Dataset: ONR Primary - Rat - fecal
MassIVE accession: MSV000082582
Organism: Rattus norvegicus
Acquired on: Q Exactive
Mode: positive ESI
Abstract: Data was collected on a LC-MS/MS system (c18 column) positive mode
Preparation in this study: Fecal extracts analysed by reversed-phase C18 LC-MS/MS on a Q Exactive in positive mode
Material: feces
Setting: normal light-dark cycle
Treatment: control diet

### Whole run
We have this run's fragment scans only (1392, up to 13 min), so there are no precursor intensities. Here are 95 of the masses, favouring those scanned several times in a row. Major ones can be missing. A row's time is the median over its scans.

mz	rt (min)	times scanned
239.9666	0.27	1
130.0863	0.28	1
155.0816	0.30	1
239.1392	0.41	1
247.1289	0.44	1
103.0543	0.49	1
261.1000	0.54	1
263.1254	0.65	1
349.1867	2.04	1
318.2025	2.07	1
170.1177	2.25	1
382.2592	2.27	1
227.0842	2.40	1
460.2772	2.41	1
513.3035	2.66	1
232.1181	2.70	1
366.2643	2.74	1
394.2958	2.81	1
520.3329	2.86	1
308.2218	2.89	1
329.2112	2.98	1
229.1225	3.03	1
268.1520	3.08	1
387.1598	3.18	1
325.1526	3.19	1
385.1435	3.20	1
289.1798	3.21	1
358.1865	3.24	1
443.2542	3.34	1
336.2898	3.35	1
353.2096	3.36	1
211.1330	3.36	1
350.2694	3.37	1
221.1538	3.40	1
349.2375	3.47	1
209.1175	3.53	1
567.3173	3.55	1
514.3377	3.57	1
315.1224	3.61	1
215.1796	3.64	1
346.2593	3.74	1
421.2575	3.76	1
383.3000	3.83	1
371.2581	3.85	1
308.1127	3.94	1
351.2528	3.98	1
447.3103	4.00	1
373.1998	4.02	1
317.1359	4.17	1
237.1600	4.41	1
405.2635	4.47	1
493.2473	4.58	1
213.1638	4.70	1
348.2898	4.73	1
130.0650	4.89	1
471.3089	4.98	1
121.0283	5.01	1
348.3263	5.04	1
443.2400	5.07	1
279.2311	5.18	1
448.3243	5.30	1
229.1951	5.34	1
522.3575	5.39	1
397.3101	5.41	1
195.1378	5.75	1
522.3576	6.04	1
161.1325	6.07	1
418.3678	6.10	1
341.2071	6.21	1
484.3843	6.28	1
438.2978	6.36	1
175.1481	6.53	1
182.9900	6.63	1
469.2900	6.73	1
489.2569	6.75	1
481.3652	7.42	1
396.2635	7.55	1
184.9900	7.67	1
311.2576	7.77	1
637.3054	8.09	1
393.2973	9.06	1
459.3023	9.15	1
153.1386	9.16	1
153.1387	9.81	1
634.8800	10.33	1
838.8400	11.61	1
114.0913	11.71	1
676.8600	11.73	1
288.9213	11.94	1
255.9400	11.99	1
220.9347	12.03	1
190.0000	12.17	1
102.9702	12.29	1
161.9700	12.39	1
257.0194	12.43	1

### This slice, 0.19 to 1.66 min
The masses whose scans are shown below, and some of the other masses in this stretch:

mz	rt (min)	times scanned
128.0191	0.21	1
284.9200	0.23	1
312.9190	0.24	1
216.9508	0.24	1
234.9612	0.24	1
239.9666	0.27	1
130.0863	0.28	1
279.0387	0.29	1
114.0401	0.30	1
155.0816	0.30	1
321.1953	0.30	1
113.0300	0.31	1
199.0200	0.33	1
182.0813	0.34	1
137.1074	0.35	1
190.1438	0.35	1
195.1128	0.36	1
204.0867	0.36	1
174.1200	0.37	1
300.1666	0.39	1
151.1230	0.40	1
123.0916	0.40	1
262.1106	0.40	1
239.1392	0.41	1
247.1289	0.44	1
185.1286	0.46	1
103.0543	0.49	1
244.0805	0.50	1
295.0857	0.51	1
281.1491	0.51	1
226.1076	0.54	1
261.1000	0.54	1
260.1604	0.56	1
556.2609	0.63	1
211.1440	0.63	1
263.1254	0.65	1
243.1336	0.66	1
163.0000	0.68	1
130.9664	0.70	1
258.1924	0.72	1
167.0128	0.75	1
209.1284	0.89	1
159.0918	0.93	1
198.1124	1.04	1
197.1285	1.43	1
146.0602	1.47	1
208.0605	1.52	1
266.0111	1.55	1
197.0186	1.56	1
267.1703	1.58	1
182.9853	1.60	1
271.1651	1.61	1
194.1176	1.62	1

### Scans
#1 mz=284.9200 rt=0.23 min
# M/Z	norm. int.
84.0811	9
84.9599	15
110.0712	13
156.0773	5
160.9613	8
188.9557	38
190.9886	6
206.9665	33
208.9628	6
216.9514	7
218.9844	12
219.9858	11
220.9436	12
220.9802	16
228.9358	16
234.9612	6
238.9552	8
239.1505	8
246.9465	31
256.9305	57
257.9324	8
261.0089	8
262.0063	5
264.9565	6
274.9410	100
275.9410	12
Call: Likely inorganic or metal-containing ion. Estimated probability 0.80.

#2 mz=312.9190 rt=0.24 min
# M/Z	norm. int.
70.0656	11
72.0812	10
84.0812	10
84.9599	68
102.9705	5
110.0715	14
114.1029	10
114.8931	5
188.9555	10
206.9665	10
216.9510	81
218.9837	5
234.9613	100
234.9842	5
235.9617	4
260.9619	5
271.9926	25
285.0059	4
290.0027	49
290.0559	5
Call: Likely inorganic or metal-containing ion. Estimated probability 0.80.

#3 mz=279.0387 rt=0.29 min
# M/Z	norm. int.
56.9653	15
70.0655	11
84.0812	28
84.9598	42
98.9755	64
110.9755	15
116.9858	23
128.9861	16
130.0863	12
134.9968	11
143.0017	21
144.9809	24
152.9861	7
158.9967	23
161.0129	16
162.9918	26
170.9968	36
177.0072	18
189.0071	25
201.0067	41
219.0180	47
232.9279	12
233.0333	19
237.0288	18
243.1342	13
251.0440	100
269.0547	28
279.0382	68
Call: Likely calcium adduct ion: CaC8H15O8+. Estimated probability 0.55.

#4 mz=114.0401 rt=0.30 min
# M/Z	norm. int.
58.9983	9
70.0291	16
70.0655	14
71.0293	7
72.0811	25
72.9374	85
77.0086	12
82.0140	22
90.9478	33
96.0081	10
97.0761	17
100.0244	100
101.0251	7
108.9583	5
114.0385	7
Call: Likely magnesium adduct ion: MgC3H8NO2+. Estimated probability 0.66.

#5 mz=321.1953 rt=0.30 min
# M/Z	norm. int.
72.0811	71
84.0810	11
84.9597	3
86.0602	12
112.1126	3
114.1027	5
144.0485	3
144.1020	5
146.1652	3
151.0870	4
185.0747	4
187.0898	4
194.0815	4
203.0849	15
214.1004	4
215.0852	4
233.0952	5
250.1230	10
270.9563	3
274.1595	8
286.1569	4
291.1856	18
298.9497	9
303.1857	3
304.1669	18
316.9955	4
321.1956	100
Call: Fragment formulas: 291.1856 C12H27N4O2S+, 203.0849 C8H15N2O2S+, 72.0811 C4H10N+. Ion C13H29N4O3S+, likely [M+H]+ of C13H28N4O3S; structure open. Estimated probability 0.74.

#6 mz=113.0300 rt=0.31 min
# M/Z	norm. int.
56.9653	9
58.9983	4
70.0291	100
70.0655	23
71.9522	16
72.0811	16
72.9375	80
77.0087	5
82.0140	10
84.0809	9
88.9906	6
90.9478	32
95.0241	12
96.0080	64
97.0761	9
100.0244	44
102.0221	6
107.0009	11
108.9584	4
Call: No confident match or formula.

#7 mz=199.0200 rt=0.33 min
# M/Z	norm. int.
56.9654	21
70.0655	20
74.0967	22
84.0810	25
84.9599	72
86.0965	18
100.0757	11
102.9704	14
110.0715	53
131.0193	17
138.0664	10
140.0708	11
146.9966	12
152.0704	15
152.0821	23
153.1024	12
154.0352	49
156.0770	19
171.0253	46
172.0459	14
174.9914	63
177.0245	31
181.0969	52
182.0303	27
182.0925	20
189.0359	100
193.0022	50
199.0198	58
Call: Mass differences fit CO to 171.0253.

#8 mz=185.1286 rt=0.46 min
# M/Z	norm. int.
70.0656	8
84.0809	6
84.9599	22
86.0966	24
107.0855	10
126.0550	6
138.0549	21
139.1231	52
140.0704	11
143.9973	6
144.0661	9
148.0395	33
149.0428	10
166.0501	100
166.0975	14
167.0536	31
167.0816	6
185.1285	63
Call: The ion is C9H17N2O2+. Another ion of the same compound would help confirm this. Some main peaks are unassigned, so the spectrum may be mixed.

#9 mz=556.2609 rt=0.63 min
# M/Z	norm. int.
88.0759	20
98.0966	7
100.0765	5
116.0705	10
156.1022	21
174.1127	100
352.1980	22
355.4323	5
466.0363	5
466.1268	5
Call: Tentative formulas, best first: C23H42NO14+ 0.51. Fragments with one fitting formula: 174.1127 C8H16NO3+, 156.1022 C8H14NO2+, 116.0705 C5H10NO2+, 98.0966 C6H12N+, 88.0759 C4H10NO+.

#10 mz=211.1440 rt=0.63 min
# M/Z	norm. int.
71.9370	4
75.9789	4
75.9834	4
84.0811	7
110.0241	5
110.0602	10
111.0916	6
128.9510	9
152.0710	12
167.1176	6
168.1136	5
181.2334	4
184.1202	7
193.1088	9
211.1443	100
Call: Ion C11H19N2O2+, likely [M+H]+ of C11H18N2O2; structure open. Estimated probability 0.72.

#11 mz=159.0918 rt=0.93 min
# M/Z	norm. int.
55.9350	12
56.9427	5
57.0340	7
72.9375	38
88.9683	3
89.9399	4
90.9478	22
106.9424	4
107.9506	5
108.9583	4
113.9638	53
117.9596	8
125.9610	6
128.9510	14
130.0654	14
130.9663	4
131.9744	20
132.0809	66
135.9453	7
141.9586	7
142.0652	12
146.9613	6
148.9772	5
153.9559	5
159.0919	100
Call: The ion is C10H11N2+. This scan alone may not settle the call.

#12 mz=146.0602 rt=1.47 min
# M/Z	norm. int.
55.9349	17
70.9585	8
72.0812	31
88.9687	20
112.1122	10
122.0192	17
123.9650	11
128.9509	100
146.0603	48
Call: The ion is C9H8NO+. This scan alone may not settle the call. Some main peaks are unassigned, so the spectrum may be mixed.

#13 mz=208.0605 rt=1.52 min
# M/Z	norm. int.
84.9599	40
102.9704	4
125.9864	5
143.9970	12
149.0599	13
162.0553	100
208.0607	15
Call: Ion C10H10NO4+, likely [M+H]+ of C10H9NO4; structure open. Estimated probability 0.90.

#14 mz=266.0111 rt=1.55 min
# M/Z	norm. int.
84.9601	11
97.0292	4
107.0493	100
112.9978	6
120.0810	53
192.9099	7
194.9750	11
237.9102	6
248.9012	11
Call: Fragments with one fitting formula: 107.0493 C7H7O+.

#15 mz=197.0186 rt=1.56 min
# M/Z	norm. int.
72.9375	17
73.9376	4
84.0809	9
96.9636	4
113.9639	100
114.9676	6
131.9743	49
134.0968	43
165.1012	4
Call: Likely inorganic or metal-containing ion. Estimated probability 0.80.

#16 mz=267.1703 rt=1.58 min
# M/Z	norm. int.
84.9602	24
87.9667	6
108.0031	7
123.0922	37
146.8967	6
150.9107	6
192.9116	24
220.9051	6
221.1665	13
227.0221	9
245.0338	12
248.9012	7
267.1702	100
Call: The ion is C14H23N2O3+. This scan alone may not settle the call.

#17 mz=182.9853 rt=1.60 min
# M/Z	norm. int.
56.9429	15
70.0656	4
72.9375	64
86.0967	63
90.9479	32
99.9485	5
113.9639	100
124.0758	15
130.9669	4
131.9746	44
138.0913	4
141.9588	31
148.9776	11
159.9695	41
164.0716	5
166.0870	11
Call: Likely inorganic or metal-containing ion. Estimated probability 0.80.

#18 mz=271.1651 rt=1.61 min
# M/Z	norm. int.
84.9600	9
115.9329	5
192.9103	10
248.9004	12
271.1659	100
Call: Likely inorganic or metal-containing ion. This scan alone may not settle the call. Estimated probability 0.78.

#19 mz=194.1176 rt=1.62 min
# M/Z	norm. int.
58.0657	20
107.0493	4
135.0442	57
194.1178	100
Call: Tentatively (4-carboxyphenyl)methyl-trimethylazanium, C[N+](C)(C)Cc1ccc(C(=O)O)cc1 or a related isomer (C11H16NO2, [M]+). Estimated probability 0.52.
Chance of each structure for C11H16NO2 [M]+: (4-carboxyphenyl)methyl-trimethylazanium, C[N+](C)(C)Cc1ccc(C(=O)O)cc1, p=0.48; (3-carboxyphenyl)methyl-trimethylazanium, C[N+](C)(C)Cc1cccc(C(=O)O)c1, p=0.06; not listed, p=0.46

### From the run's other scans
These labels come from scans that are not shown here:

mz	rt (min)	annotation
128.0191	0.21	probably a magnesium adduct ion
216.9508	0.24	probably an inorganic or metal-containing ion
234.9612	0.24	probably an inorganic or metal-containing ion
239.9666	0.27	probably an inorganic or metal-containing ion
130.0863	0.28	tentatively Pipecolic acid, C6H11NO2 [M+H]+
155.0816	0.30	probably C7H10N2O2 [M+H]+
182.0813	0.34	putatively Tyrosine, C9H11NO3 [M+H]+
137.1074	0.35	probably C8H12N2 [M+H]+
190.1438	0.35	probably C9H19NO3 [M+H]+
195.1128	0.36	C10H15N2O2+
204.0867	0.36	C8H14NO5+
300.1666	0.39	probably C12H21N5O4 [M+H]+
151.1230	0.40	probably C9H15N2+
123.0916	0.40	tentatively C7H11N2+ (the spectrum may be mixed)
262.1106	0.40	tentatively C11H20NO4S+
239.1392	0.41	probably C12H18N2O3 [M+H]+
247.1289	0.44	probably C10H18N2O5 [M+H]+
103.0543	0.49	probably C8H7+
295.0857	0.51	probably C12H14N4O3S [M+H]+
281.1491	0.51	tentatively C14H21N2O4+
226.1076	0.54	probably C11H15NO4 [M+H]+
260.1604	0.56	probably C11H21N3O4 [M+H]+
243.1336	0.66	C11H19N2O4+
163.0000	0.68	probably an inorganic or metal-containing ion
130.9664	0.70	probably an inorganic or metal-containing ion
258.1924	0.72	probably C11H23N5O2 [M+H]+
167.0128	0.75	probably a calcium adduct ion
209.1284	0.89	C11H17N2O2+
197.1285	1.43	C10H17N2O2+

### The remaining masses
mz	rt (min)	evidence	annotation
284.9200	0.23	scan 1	probably an inorganic or metal-containing ion
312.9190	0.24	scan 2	probably an inorganic or metal-containing ion
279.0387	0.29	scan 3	probably a calcium adduct ion
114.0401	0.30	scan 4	probably a magnesium adduct ion
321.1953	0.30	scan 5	probably C13H28N4O3S [M+H]+
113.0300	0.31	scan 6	unlabelled
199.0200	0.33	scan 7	unlabelled
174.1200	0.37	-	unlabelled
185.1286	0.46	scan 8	probably C9H17N2O2+ (the spectrum may be mixed)
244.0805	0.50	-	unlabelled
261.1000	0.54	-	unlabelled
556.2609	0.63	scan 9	unlabelled
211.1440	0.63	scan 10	probably C11H18N2O2 [M+H]+
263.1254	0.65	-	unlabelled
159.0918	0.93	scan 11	probably C10H11N2+
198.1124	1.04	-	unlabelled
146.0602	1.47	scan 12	probably C9H8NO+ (the spectrum may be mixed)
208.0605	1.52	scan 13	probably C10H9NO4 [M+H]+
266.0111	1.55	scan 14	unlabelled
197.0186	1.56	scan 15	probably an inorganic or metal-containing ion
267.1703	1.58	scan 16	probably C14H23N2O3+
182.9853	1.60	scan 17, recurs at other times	probably an inorganic or metal-containing ion (perhaps background, or a peak's tail)
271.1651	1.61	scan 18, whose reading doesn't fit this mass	unlabelled
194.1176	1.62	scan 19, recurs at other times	tentatively (4-carboxyphenyl)methyl-trimethylazanium or an isomer, C11H16NO2 [M]+, usually a lab contaminant (perhaps background, or a peak's tail)